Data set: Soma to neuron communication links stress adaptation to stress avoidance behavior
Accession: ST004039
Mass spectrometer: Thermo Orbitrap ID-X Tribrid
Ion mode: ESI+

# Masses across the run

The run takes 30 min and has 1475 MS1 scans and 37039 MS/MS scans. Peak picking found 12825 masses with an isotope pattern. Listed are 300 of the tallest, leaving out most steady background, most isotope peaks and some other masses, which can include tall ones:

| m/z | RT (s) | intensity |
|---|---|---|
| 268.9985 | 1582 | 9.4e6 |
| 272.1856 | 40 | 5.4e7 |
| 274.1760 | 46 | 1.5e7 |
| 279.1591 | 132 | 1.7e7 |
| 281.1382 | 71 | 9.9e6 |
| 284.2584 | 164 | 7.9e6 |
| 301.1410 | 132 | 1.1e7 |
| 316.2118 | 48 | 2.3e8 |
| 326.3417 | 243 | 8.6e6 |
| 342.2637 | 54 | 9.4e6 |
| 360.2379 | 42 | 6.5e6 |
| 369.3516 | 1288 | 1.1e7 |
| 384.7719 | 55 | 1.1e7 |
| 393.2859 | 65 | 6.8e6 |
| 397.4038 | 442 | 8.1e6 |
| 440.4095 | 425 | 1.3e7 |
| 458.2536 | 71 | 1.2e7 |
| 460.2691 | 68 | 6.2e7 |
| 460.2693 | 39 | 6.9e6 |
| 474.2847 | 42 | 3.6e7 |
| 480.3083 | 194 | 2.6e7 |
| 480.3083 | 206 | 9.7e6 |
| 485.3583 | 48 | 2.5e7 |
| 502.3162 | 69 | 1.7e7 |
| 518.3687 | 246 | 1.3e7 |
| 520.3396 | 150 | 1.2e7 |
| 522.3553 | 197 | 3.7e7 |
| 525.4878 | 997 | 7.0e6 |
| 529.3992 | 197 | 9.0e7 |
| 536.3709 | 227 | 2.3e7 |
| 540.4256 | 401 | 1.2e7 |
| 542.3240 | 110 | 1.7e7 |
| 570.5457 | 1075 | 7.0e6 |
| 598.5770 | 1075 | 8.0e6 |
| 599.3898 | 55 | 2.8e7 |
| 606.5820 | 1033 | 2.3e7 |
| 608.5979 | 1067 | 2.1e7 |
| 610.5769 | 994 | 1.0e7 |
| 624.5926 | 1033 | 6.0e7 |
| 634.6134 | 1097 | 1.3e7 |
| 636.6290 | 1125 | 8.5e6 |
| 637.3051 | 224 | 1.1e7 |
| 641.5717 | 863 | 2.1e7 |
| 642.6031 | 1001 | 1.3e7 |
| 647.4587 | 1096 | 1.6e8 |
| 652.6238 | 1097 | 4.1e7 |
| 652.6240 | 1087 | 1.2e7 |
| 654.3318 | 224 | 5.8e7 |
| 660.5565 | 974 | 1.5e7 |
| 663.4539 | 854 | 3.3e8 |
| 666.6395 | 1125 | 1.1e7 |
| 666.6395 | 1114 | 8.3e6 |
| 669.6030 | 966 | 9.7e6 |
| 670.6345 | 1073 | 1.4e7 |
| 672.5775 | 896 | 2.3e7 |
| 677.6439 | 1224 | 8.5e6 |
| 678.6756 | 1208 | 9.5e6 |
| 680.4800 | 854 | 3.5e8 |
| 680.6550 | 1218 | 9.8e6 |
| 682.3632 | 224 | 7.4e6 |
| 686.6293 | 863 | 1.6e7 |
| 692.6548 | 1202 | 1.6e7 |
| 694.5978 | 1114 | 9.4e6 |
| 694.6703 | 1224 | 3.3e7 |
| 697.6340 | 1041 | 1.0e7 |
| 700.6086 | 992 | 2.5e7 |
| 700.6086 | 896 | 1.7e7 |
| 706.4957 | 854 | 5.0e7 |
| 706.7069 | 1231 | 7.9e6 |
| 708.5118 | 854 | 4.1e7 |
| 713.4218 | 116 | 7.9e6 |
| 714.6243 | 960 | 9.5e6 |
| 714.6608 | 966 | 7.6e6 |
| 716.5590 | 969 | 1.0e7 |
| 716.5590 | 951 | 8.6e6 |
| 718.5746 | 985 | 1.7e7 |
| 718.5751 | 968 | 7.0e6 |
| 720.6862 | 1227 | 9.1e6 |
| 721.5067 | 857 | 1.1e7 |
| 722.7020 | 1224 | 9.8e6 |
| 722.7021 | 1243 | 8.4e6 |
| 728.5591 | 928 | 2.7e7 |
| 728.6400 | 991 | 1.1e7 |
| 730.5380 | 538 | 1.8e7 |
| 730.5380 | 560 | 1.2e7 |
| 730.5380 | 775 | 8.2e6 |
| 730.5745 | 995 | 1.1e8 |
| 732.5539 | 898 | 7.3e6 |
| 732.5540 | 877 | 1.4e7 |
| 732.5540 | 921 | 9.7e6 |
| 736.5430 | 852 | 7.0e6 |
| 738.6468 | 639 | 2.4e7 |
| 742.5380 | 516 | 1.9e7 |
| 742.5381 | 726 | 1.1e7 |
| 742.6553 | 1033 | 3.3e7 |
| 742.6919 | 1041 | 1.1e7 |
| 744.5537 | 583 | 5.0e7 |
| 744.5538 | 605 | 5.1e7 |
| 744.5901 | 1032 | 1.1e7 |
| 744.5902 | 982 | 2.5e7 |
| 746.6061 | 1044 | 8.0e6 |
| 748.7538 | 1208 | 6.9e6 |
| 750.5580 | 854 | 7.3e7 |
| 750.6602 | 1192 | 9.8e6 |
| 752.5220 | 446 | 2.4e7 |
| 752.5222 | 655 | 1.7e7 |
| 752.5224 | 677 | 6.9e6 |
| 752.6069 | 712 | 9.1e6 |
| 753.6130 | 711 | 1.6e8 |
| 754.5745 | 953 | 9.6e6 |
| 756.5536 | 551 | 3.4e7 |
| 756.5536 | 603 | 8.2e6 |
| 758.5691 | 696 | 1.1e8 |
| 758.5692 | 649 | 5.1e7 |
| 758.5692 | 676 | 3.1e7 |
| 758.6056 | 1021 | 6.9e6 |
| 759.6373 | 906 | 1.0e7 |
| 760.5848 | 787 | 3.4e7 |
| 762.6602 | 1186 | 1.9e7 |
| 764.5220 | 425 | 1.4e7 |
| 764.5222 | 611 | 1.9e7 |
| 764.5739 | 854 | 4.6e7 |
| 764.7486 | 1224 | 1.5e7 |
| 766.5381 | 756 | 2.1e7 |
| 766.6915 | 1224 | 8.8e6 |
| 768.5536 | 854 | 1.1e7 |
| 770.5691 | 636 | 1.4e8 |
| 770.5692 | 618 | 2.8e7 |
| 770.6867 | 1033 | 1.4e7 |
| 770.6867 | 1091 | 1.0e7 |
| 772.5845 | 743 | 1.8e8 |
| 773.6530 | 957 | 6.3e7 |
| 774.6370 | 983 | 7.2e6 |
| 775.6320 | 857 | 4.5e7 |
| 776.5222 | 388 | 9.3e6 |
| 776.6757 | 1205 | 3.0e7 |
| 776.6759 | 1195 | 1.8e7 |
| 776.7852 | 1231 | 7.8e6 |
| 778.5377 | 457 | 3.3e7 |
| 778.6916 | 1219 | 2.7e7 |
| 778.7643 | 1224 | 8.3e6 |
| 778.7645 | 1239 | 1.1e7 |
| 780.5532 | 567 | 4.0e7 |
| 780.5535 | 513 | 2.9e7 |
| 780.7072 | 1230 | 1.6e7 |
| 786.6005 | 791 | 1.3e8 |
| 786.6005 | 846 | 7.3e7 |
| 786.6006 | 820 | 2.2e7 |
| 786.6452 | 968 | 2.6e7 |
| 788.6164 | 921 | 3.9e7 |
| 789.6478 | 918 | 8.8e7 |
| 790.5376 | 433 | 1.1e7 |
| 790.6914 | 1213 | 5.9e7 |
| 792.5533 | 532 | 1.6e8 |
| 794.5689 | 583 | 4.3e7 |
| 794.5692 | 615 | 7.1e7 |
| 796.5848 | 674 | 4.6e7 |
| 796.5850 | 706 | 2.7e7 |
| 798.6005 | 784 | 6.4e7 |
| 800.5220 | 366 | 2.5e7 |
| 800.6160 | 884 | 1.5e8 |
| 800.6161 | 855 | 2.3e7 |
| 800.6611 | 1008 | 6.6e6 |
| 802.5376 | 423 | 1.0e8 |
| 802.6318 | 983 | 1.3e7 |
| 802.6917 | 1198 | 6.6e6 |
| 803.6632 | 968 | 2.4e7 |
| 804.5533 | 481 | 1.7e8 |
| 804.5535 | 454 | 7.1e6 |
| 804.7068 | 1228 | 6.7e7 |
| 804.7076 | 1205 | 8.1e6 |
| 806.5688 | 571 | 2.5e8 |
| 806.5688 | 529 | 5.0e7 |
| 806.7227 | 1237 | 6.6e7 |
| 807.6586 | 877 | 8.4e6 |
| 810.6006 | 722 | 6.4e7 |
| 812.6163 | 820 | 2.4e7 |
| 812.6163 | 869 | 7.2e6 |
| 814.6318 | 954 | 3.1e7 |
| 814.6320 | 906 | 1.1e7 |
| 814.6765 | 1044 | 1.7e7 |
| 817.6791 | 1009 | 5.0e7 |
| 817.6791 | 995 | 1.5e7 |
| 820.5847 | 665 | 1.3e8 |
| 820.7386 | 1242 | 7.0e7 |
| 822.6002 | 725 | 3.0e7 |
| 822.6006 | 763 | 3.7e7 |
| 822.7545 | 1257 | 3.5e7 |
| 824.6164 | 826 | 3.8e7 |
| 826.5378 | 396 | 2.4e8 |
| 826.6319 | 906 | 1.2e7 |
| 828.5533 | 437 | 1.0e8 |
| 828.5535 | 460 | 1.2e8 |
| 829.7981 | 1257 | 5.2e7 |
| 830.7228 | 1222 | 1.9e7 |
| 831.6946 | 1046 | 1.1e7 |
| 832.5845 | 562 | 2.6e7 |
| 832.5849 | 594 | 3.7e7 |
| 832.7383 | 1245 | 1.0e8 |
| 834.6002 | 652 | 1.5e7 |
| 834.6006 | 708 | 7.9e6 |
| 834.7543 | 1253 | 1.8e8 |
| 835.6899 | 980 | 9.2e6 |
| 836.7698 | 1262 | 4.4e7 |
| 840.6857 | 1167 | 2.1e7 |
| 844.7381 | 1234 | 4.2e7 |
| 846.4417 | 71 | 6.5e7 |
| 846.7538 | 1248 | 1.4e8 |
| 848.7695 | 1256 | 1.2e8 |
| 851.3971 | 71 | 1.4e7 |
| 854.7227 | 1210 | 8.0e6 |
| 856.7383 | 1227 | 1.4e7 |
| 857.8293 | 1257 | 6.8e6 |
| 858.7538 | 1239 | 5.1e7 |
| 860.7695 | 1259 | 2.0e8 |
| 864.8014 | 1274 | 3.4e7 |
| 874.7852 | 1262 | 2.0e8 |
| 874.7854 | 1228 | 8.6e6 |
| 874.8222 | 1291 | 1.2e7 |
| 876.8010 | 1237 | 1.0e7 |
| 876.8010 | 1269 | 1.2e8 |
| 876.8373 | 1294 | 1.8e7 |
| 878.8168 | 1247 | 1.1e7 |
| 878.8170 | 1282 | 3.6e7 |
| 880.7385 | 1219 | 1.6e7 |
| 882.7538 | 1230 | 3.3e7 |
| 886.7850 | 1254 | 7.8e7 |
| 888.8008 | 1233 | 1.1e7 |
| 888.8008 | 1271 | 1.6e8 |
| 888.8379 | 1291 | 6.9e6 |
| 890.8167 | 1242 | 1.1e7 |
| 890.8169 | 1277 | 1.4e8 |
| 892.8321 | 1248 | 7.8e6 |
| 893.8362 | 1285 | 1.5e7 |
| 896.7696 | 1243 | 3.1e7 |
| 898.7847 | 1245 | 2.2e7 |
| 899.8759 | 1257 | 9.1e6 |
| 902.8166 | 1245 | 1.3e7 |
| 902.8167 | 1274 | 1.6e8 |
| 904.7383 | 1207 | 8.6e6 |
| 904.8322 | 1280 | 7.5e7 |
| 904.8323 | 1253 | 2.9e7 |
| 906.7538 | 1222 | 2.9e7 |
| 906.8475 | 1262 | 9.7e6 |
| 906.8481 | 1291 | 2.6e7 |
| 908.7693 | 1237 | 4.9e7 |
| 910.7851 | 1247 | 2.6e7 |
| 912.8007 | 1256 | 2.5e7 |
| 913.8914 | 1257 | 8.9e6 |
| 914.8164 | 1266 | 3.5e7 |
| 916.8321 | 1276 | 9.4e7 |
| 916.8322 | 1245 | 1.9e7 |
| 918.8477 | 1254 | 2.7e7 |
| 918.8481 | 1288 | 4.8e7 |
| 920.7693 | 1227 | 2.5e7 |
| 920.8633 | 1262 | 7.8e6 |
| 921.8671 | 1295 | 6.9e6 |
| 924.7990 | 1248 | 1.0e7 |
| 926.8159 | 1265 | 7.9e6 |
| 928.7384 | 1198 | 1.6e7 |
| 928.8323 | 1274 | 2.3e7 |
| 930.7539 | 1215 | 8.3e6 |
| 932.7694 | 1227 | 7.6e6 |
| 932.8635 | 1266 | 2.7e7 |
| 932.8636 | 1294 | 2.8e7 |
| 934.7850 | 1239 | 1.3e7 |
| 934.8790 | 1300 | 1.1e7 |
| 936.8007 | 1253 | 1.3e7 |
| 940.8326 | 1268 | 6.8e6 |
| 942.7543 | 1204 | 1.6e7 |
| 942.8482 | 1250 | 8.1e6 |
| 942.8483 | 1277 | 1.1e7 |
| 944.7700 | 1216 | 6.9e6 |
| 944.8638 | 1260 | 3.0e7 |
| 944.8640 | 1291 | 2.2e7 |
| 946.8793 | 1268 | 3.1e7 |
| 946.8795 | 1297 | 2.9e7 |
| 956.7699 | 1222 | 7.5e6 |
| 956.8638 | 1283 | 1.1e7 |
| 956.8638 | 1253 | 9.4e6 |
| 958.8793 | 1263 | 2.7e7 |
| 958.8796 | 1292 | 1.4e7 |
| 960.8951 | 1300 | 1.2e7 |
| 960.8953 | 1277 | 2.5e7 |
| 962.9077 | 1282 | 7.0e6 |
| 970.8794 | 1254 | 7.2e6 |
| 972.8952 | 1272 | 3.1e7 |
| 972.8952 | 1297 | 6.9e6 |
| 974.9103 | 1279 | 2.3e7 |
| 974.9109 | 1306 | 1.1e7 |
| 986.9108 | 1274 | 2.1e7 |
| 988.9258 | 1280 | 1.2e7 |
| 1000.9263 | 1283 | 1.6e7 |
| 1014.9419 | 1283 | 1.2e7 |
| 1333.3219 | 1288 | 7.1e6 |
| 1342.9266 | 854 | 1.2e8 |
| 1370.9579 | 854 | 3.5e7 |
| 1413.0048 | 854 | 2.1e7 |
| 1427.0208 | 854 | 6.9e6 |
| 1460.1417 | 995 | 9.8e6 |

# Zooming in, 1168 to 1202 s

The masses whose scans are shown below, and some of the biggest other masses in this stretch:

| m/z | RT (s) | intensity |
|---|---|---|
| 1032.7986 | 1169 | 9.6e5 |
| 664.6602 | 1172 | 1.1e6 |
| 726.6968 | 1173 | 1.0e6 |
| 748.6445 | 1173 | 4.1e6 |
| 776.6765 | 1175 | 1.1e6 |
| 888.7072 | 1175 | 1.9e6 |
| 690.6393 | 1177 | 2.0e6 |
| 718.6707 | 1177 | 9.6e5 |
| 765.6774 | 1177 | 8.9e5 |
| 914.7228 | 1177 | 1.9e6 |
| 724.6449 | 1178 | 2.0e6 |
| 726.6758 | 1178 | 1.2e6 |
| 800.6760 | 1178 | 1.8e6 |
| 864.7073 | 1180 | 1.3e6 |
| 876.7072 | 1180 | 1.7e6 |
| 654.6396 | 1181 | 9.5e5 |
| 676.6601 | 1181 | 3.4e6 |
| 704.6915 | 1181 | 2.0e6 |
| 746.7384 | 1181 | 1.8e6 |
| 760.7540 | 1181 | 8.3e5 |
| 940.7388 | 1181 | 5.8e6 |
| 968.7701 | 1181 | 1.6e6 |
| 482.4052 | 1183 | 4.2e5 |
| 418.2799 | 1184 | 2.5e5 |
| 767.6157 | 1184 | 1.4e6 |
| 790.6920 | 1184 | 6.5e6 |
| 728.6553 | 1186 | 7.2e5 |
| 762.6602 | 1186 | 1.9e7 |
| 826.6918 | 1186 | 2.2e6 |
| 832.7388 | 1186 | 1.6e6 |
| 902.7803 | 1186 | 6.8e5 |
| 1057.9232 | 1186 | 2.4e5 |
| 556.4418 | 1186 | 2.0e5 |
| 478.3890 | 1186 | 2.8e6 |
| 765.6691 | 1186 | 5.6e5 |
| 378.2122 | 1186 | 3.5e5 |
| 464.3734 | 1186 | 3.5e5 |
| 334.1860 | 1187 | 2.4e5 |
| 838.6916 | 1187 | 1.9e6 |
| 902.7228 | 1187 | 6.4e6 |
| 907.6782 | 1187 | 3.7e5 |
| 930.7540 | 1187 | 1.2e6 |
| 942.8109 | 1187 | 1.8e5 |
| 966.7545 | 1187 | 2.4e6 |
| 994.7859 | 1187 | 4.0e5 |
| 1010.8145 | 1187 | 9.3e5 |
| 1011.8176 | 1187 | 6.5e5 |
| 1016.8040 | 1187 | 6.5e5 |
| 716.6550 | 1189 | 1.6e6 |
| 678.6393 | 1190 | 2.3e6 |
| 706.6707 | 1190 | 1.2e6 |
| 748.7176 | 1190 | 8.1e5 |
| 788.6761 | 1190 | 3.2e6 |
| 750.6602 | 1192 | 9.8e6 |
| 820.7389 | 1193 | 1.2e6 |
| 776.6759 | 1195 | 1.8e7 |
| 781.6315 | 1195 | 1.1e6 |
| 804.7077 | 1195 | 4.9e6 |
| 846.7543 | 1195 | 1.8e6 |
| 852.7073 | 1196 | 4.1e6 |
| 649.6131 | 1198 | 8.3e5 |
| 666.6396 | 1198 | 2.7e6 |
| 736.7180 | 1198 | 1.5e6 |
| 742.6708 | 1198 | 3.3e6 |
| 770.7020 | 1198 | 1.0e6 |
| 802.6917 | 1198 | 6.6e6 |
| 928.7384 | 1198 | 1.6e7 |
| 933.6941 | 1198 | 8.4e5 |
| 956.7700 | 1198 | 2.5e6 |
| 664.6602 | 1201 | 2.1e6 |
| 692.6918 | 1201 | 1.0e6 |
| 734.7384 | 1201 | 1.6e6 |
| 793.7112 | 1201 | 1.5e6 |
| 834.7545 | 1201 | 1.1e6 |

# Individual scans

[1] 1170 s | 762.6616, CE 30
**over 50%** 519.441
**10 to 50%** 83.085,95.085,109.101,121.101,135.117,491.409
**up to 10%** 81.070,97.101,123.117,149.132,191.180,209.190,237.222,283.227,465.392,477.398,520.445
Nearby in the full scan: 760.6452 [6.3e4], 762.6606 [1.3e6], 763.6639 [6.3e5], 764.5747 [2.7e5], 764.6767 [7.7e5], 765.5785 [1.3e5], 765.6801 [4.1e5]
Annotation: Lipid: TG 44:3 (C47H84O6, [M+NH4]+).
Assigned peaks: m/z 81.070 C6H9+; m/z 83.085 C6H11+; m/z 95.085 C7H11+; m/z 97.101 C7H13+; m/z 109.101 C8H13+; m/z 121.101 C9H13+; m/z 123.117 C9H15+; m/z 135.117 C10H15+; m/z 149.132 C11H17+; m/z 191.180 C14H23+; m/z 209.190 C14H25O+; m/z 237.222 C16H29O+; m/z 283.227 C17H31O3+; m/z 465.392 C29H53O4+; m/z 491.409 C31H55O4+; m/z 519.441 C33H59O4+

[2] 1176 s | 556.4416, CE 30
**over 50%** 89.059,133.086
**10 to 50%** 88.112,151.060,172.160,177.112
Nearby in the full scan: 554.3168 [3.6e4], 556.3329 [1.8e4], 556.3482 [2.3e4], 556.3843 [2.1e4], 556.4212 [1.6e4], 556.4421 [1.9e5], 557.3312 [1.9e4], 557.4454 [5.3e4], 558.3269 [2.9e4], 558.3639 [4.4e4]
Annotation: Ion formula C28H62NO9+; adduct and structure open. Likely class: Organooxygen compounds.
Assigned peaks: m/z 89.059 C4H9O2+; m/z 133.086 C6H13O3+; m/z 151.060 C5H11O5+; m/z 177.112 C8H17O4+

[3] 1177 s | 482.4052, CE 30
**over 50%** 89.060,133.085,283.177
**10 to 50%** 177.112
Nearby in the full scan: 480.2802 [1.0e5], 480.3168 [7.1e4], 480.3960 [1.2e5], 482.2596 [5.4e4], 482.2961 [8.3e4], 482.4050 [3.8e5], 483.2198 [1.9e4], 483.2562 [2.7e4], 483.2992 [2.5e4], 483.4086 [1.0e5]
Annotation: Ion C25H56NO7+, likely [M+NH4]+ of C25H52O7; structure open. Likely class: Organooxygen compounds.
Candidates for C25H52O7 [M+NH4]+, with the chance of each: CCCCCCCCCCCCCOCCOCCOCCOCCOCCOCCO 0.28; CCCCCCCCCCCC(C)OCCOCCOCCOCCOCCOCCO (in silico) 0.06; other 0.66

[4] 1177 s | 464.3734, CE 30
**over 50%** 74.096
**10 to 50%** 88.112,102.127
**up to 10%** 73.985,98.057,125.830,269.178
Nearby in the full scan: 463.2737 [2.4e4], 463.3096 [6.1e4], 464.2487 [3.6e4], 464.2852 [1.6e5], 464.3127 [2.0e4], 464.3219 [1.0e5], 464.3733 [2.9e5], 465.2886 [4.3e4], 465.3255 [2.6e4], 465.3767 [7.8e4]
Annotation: Ion formula C28H50NO4+; adduct and structure open.
Assigned peaks: m/z 74.096 C4H12N+; m/z 88.112 C5H14N+; m/z 102.127 C6H16N+

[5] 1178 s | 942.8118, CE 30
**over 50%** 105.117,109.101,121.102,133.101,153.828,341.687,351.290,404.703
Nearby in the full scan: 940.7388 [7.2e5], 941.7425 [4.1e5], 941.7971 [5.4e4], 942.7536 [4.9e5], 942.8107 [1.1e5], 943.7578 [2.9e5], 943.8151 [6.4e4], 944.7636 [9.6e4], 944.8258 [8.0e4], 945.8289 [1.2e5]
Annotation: Ion formula probably C59H108NO7+. The spectrum may be mixed.

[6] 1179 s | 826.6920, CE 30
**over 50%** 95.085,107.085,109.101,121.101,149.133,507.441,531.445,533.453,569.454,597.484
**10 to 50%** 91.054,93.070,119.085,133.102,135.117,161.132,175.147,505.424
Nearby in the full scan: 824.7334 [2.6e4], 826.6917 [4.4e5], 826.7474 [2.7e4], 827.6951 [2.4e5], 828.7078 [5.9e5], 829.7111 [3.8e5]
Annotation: Ion formula C52H92NO6+; adduct and structure open. Likely class: Glycerolipids.
Assigned peaks: m/z 91.054 C7H7+; m/z 93.070 C7H9+; m/z 95.085 C7H11+; m/z 107.085 C8H11+; m/z 109.101 C8H13+; m/z 119.085 C9H11+; m/z 121.101 C9H13+; m/z 133.102 C10H13+; m/z 135.117 C10H15+; m/z 149.133 C11H17+; m/z 161.132 C12H17+; m/z 175.147 C13H19+; m/z 505.424 C32H57O4+; m/z 507.441 C32H59O4+; m/z 569.454 C37H61O4+

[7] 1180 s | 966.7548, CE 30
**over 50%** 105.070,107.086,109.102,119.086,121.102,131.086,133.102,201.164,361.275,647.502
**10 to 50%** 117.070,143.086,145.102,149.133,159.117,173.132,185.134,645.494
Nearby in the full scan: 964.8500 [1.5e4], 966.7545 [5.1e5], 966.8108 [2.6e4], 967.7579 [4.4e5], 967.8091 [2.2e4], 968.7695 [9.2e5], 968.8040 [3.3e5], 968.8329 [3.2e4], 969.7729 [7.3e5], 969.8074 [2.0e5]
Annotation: Ion formula C63H100NO6+; adduct and structure open. Likely class: Glycerolipids.
Assigned peaks: m/z 105.070 C8H9+; m/z 107.086 C8H11+; m/z 109.102 C8H13+; m/z 117.070 C9H9+; m/z 119.086 C9H11+; m/z 121.102 C9H13+; m/z 131.086 C10H11+; m/z 133.102 C10H13+; m/z 143.086 C11H11+; m/z 145.102 C11H13+; m/z 159.117 C12H15+; m/z 173.132 C13H17+; m/z 201.164 C15H21+; m/z 361.275 C26H35N+•; m/z 645.494 C39H67NO6+•; m/z 647.502 C43H67O4+

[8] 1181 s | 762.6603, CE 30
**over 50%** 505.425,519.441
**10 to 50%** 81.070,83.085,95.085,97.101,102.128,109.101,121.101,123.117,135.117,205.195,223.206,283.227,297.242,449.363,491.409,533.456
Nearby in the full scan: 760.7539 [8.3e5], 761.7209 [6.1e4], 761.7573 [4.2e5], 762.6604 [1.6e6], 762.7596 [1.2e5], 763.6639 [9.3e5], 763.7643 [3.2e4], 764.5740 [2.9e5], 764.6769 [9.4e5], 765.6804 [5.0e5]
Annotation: Ion formula C47H88NO6+; adduct and structure open. Likely class: Glycerolipids.
Assigned peaks: m/z 81.070 C6H9+; m/z 83.085 C6H11+; m/z 95.085 C7H11+; m/z 97.101 C7H13+; m/z 109.101 C8H13+; m/z 121.101 C9H13+; m/z 123.117 C9H15+; m/z 135.117 C10H15+; m/z 205.195 C15H25+; m/z 223.206 C15H27O+; m/z 283.227 C17H31O3+; m/z 297.242 C18H33O3+; m/z 491.409 C31H55O4+; m/z 505.425 C32H57O4+; m/z 519.441 C33H59O4+; m/z 533.456 C34H61O4+

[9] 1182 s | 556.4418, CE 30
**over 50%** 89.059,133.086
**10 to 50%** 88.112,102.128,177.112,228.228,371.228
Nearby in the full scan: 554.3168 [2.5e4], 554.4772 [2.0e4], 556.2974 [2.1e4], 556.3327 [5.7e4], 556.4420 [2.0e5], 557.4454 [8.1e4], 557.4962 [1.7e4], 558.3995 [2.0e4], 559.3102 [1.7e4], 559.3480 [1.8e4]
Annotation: Ion formula C28H62NO9+; adduct and structure open. Likely class: Organooxygen compounds.
Assigned peaks: m/z 89.059 C4H9O2+; m/z 133.086 C6H13O3+; m/z 177.112 C8H17O4+

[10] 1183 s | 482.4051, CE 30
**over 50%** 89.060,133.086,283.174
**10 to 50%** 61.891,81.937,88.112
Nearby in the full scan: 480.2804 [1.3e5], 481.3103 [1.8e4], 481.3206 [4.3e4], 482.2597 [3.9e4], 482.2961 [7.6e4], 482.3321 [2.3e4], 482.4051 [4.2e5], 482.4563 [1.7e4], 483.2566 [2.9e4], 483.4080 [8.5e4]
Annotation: Ion formula C25H56NO7+; adduct and structure open. Likely class: Organooxygen compounds.

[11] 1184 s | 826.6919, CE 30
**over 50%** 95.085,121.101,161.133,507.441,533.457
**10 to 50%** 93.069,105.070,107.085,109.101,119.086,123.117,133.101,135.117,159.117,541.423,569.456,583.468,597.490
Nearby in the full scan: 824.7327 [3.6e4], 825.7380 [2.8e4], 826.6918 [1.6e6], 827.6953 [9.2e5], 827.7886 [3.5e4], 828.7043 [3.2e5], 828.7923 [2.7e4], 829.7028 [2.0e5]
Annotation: Lipid: TG 49:6 (C52H88O6, [M+NH4]+).
Assigned peaks: m/z 93.069 C7H9+; m/z 95.085 C7H11+; m/z 105.070 C8H9+; m/z 107.085 C8H11+; m/z 109.101 C8H13+; m/z 119.086 C9H11+; m/z 121.101 C9H13+; m/z 123.117 C9H15+; m/z 133.101 C10H13+; m/z 135.117 C10H15+; m/z 159.117 C12H15+; m/z 161.133 C12H17+; m/z 507.441 C32H59O4+; m/z 533.457 C34H61O4+; m/z 569.456 C37H61O4+

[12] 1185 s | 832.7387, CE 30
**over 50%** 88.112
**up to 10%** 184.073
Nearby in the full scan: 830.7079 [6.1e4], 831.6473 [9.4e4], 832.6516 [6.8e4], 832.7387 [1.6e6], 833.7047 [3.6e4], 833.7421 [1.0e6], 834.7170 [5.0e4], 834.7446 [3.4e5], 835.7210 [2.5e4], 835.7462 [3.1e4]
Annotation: Ion formula C52H98NO6+; adduct and structure open. Likely class: Glycerolipids.

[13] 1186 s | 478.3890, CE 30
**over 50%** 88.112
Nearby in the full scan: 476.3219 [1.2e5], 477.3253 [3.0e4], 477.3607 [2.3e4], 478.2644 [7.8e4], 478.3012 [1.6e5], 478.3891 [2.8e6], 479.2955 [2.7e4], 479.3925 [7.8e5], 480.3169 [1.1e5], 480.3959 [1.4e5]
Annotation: Ion formula C29H52NO4+; adduct and structure open.
Assigned peaks: m/z 88.112 C5H14N+

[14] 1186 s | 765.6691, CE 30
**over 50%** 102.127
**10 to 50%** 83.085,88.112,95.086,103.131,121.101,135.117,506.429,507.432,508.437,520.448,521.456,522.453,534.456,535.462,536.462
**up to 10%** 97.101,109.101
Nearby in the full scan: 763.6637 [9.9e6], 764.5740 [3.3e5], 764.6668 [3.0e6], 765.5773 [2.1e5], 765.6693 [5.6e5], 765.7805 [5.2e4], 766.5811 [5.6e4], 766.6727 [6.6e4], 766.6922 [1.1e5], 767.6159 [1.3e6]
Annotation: Low-mass fragments fit 121.101 C9H13+, 109.101 C8H13+, 102.127 C6H16N+, 97.101 C7H13+, 95.086 C7H11+, 88.112 C5H14N+, 83.085 C6H11+.

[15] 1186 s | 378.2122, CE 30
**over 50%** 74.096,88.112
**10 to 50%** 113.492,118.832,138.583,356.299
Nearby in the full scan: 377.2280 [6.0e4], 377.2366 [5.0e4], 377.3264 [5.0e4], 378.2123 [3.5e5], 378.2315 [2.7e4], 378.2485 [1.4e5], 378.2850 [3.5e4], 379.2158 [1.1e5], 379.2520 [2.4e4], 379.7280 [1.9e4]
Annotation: Ion formula probably C17H32NO8+. This scan alone may not settle the call.
Assigned peaks: m/z 74.096 C4H12N+; m/z 88.112 C5H14N+

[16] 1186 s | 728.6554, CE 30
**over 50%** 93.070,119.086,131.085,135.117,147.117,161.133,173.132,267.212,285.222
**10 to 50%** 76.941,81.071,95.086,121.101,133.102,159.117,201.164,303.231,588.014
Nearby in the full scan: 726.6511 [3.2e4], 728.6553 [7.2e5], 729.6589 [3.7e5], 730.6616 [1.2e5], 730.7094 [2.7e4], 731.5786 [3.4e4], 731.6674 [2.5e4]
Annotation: Ion formula probably C47H86NO4+. This scan alone may not settle the call.
Assigned peaks: m/z 81.071 C6H9+; m/z 93.070 C7H9+; m/z 95.086 C7H11+; m/z 119.086 C9H11+; m/z 121.101 C9H13+; m/z 131.085 C10H11+; m/z 133.102 C10H13+; m/z 135.117 C10H15+; m/z 147.117 C11H15+; m/z 159.117 C12H15+; m/z 161.133 C12H17+; m/z 173.132 C13H17+; m/z 201.164 C15H21+; m/z 303.231 C20H31O2+

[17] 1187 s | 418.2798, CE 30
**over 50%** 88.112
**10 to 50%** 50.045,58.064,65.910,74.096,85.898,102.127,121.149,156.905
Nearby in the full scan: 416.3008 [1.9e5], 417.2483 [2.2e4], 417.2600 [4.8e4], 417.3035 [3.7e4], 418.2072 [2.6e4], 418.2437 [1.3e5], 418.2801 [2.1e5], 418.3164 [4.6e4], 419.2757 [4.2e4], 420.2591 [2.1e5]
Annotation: Ion formula probably C21H40NO7+. This scan alone may not settle the call.
Assigned peaks: m/z 58.064 C3H8N+; m/z 74.096 C4H12N+; m/z 88.112 C5H14N+; m/z 102.127 C6H16N+

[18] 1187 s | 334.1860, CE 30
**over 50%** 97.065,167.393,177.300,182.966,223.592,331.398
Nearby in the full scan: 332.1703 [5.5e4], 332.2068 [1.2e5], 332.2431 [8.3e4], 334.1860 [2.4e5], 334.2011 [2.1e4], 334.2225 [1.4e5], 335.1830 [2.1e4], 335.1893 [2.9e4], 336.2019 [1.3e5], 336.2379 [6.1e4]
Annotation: Ion formula probably C15H28NO7+. This scan alone may not settle the call. Some main peaks are unassigned, so the spectrum may be mixed.

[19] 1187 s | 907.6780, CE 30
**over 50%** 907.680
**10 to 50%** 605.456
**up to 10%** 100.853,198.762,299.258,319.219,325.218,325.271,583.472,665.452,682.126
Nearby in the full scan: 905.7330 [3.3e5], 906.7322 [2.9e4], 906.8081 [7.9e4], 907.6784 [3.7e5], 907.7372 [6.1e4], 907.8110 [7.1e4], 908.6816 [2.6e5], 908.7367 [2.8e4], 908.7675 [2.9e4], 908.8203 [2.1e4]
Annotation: Ion formula probably C58H92NaO6+.
Assigned peaks: m/z 299.258 C18H35O3+; m/z 325.271 C18H38NaO3+; m/z 583.472 C38H63O4+; m/z 605.456 C40H61O4+; m/z 665.452 C43H62NaO4+; m/z 907.680 C58H92NaO6+ (precursor)

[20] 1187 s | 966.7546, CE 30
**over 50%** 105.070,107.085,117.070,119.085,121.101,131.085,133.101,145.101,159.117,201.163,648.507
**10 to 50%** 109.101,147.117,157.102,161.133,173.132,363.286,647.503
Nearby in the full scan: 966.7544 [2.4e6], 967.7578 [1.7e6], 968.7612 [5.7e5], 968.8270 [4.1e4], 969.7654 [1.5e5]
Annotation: Lipid: TG 60:13 (C63H96O6, [M+NH4]+).
Assigned peaks: m/z 105.070 C8H9+; m/z 107.085 C8H11+; m/z 109.101 C8H13+; m/z 117.070 C9H9+; m/z 119.085 C9H11+; m/z 121.101 C9H13+; m/z 131.085 C10H11+; m/z 133.101 C10H13+; m/z 145.101 C11H13+; m/z 147.117 C11H15+; m/z 157.102 C12H13+; m/z 159.117 C12H15+; m/z 161.133 C12H17+; m/z 173.132 C13H17+; m/z 201.163 C15H21+; m/z 647.503 C43H67O4+

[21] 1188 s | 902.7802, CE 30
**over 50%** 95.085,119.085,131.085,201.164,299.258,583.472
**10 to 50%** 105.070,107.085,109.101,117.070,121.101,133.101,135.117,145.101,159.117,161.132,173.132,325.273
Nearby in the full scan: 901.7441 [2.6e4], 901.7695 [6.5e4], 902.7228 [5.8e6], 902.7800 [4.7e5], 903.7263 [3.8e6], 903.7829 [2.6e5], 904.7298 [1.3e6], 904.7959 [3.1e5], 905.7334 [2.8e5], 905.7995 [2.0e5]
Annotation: Ion formula C56H104NO7+; adduct and structure open. Likely class: Glycerolipids. This scan alone may not settle the call. The spectrum may be mixed.
Assigned peaks: m/z 95.085 C7H11+; m/z 105.070 C8H9+; m/z 107.085 C8H11+; m/z 109.101 C8H13+; m/z 117.070 C9H9+; m/z 119.085 C9H11+; m/z 121.101 C9H13+; m/z 131.085 C10H11+; m/z 133.101 C10H13+; m/z 135.117 C10H15+; m/z 145.101 C11H13+; m/z 159.117 C12H15+; m/z 161.132 C12H17+; m/z 173.132 C13H17+; m/z 201.164 C15H21+; m/z 299.258 C18H35O3+; m/z 325.273 C20H37O3+

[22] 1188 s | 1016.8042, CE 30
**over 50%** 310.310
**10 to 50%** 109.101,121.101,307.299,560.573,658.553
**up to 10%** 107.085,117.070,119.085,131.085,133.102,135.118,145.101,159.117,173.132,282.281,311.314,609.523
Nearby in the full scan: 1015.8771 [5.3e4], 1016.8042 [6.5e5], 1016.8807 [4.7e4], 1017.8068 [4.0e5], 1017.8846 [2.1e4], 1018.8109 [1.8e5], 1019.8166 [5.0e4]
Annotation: Ion formula probably C61H111NO8P+.
Candidates for C61H110NO8P [M+H]+, with the chance of each: CCC=CCC=CCC=CCC=CCC=CCCCC(=O)OC(COCCCCCCCCCCCCC=CCCCC)COP(=O)(O)OCCNC(=O)CCCCCCCCCCCCCCCCC 0.18; CCC=CCC=CCC=CCC=CCC=CCC=CCCC(=O)OC(COCCCCCCCCCCCCCCCC)COP(=O)(O)OCCNC(=O)CCCCCCCCCCCCCCCCC 0.04; other 0.78
Assigned peaks: m/z 107.085 C8H11+; m/z 109.101 C8H13+; m/z 117.070 C9H9+; m/z 119.085 C9H11+; m/z 121.101 C9H13+; m/z 131.085 C10H11+; m/z 133.102 C10H13+; m/z 145.101 C11H13+; m/z 159.117 C12H15+; m/z 307.299 C21H39O+; m/z 310.310 C20H40NO+; m/z 609.523 C41H69O3+; m/z 658.553 C38H77NO5P+

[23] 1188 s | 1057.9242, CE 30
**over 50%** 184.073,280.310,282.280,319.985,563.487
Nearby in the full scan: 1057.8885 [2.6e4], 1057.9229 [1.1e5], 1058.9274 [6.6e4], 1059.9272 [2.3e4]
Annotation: Ion formula probably C62H126N2O8P+. This scan alone may not settle the call.

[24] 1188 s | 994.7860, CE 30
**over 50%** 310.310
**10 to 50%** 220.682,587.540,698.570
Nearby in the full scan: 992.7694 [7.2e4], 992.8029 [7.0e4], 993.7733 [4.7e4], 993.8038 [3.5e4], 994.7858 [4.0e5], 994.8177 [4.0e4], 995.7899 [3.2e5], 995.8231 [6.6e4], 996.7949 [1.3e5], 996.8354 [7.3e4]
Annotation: Ion formula probably C65H104NO6+.
Assigned peaks: m/z 310.310 C20H40NO+; m/z 587.540 C39H71O3+; m/z 698.570 C44H76NO5+

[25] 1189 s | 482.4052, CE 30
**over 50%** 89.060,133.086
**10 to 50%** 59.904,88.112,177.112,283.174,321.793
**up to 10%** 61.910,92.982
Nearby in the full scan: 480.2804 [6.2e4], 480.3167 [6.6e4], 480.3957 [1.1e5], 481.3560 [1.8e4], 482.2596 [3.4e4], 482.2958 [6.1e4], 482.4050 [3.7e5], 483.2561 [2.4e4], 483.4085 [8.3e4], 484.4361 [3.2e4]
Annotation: Ion C25H56NO7+, likely [M+NH4]+ of C25H52O7; structure open. Likely class: Organooxygen compounds.
Candidates for C25H52O7 [M+NH4]+, with the chance of each: CCCCCCCCCCCCCOCCOCCOCCOCCOCCOCCO 0.28; CCCCCCCCCCCC(C)OCCOCCOCCOCCOCCOCCO (in silico) 0.06; other 0.66
Assigned peaks: m/z 283.174 C12H27O7+

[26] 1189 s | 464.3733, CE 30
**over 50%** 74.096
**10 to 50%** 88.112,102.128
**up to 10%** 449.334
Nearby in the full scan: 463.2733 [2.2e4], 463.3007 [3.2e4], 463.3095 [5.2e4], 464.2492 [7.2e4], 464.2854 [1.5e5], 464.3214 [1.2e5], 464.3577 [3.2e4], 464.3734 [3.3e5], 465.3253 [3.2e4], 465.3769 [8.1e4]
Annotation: Ion formula C28H50NO4+; adduct and structure open.
Assigned peaks: m/z 74.096 C4H12N+; m/z 88.112 C5H14N+; m/z 102.128 C6H16N+

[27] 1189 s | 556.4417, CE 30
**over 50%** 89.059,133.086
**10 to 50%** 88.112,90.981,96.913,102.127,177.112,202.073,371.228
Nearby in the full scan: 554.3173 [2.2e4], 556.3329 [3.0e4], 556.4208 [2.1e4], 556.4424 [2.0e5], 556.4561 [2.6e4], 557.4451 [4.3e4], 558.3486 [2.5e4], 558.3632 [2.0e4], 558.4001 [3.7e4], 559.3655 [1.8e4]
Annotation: Ion formula C28H62NO9+; adduct and structure open. Likely class: Organooxygen compounds.
Assigned peaks: m/z 89.059 C4H9O2+; m/z 133.086 C6H13O3+; m/z 177.112 C8H17O4+; m/z 371.228 C16H35O9+

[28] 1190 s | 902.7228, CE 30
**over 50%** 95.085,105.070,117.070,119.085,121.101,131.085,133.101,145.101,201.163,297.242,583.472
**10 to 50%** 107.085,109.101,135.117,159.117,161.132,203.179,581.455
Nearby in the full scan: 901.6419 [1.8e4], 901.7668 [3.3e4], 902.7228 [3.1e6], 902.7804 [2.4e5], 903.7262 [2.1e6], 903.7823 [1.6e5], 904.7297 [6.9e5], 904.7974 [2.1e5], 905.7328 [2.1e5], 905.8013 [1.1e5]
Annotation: Lipid: TG 55:10 (C58H92O6, [M+NH4]+).
Assigned peaks: m/z 95.085 C7H11+; m/z 105.070 C8H9+; m/z 107.085 C8H11+; m/z 109.101 C8H13+; m/z 117.070 C9H9+; m/z 119.085 C9H11+; m/z 121.101 C9H13+; m/z 131.085 C10H11+; m/z 133.101 C10H13+; m/z 135.117 C10H15+; m/z 145.101 C11H13+; m/z 159.117 C12H15+; m/z 161.132 C12H17+; m/z 201.163 C15H21+; m/z 203.179 C15H23+; m/z 297.242 C18H33O3+; m/z 581.455 C38H61O4+; m/z 583.472 C38H63O4+

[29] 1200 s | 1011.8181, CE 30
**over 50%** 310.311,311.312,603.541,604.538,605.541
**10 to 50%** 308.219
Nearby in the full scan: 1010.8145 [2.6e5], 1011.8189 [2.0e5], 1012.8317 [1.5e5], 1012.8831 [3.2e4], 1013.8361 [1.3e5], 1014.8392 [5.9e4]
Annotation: [M+H]+ of C59H112NO9P; a weak lead is CCCCCCC=CCCCCCCCC(=O)OC(COC(=O)CCCCCCCCCC=CCCCCCCCC)COP(=O)(O)OCCNC(=O)CCCCCCCCCCCCCCCCC or something close to it. What was isolated is the M+1 isotope of that ion.

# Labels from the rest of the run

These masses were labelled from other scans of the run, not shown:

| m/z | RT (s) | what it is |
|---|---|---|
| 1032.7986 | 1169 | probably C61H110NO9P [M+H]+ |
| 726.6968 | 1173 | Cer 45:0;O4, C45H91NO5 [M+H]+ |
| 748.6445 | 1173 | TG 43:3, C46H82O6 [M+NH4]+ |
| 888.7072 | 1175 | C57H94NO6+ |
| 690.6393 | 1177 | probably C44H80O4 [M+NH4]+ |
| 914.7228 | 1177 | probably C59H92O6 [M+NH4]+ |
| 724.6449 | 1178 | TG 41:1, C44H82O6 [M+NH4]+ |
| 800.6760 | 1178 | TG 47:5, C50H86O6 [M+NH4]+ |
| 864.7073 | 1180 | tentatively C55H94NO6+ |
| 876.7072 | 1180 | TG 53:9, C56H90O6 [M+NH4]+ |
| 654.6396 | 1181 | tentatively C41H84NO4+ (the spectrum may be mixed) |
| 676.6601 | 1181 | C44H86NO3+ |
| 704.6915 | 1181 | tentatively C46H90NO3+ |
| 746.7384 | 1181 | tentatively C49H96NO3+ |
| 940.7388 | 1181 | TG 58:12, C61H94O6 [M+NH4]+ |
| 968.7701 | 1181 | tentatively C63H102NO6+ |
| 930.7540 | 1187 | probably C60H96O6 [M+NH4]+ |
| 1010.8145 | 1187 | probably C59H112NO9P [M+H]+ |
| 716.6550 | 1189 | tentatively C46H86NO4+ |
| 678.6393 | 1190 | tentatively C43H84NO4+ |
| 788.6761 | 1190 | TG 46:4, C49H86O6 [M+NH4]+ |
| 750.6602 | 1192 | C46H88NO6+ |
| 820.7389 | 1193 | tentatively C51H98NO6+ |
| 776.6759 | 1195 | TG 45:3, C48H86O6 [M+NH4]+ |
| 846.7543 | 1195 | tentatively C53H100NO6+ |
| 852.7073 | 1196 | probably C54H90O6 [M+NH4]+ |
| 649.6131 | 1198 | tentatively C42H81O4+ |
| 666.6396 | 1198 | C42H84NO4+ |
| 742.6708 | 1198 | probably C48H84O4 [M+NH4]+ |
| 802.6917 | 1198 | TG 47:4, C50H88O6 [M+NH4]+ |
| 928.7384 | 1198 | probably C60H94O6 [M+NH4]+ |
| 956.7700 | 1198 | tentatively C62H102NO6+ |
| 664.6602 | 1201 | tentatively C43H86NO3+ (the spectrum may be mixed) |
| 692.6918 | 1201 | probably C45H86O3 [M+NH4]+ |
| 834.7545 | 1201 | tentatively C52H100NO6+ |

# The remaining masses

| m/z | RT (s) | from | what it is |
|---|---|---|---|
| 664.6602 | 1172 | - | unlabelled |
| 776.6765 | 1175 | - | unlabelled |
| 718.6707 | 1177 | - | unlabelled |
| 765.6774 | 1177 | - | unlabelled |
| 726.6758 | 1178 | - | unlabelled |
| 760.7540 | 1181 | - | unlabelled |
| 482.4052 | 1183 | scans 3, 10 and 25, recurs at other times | probably C25H52O7 [M+NH4]+ (perhaps background, or a peak's tail) |
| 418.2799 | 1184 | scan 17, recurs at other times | tentatively C21H40NO7+ (perhaps background, or a peak's tail) |
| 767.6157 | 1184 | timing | probably [M+Na]+ of the molecule that gives 762.6602 (TG 44:3) |
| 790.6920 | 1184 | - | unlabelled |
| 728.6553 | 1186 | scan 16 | tentatively C47H86NO4+ |
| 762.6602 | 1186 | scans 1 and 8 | TG 44:3, C47H84O6 [M+NH4]+ |
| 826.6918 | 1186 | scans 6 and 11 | TG 49:6, C52H88O6 [M+NH4]+ |
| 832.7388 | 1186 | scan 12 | C52H98NO6+ |
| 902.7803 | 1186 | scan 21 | probably C56H104NO7+ (the spectrum may be mixed) |
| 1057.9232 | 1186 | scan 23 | tentatively C62H126N2O8P+ |
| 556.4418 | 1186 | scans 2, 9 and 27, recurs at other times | C28H62NO9+ (perhaps background, or a peak's tail) |
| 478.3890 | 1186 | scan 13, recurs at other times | C29H52NO4+ (perhaps background, or a peak's tail) |
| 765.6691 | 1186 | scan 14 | unlabelled |
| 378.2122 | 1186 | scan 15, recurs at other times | tentatively C17H32NO8+ (perhaps background, or a peak's tail) |
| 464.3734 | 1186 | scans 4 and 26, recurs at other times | C28H50NO4+ (perhaps background, or a peak's tail) |
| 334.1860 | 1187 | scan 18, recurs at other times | tentatively C15H28NO7+ (the spectrum may be mixed) (perhaps background, or a peak's tail) |
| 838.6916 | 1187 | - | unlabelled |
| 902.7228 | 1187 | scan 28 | TG 55:10, C58H92O6 [M+NH4]+ |
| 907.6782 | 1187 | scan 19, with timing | probably [M+Na]+ of the molecule that gives 902.7228 (TG 55:10) |
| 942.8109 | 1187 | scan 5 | tentatively C59H108NO7+ (the spectrum may be mixed) |
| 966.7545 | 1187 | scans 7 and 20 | TG 60:13, C63H96O6 [M+NH4]+ |
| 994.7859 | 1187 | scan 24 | tentatively C65H104NO6+ |
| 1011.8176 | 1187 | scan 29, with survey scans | probably an isotope peak of 1010.8145 |
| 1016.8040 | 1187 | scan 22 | tentatively C61H111NO8P+ |
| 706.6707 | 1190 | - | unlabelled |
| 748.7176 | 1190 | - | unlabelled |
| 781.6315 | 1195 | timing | probably [M+Na]+ of the molecule that gives 776.6759 (TG 45:3) |
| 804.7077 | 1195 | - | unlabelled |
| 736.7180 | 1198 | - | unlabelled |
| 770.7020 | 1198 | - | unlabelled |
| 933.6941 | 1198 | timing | probably [M+Na]+ of the molecule that gives 928.7384 (C60H94O6) |
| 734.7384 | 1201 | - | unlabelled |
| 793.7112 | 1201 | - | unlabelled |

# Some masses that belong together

- At 1186 s, 2 masses probably come from one molecule, TG 44:3 (C47H84O6): 762.6602 [M+NH4]+ and 767.6157 [M+Na]+.
- At 1187 s, 2 masses probably come from one molecule, TG 55:10 (C58H92O6): 902.7228 [M+NH4]+ and 907.6782 [M+Na]+.
- At 1195 s, 2 masses probably come from one molecule, TG 45:3 (C48H86O6): 776.6759 [M+NH4]+ and 781.6315 [M+Na]+.
- At 1198 s, 2 masses probably come from one molecule, C60H94O6: 928.7384 [M+NH4]+ and 933.6941 [M+Na]+.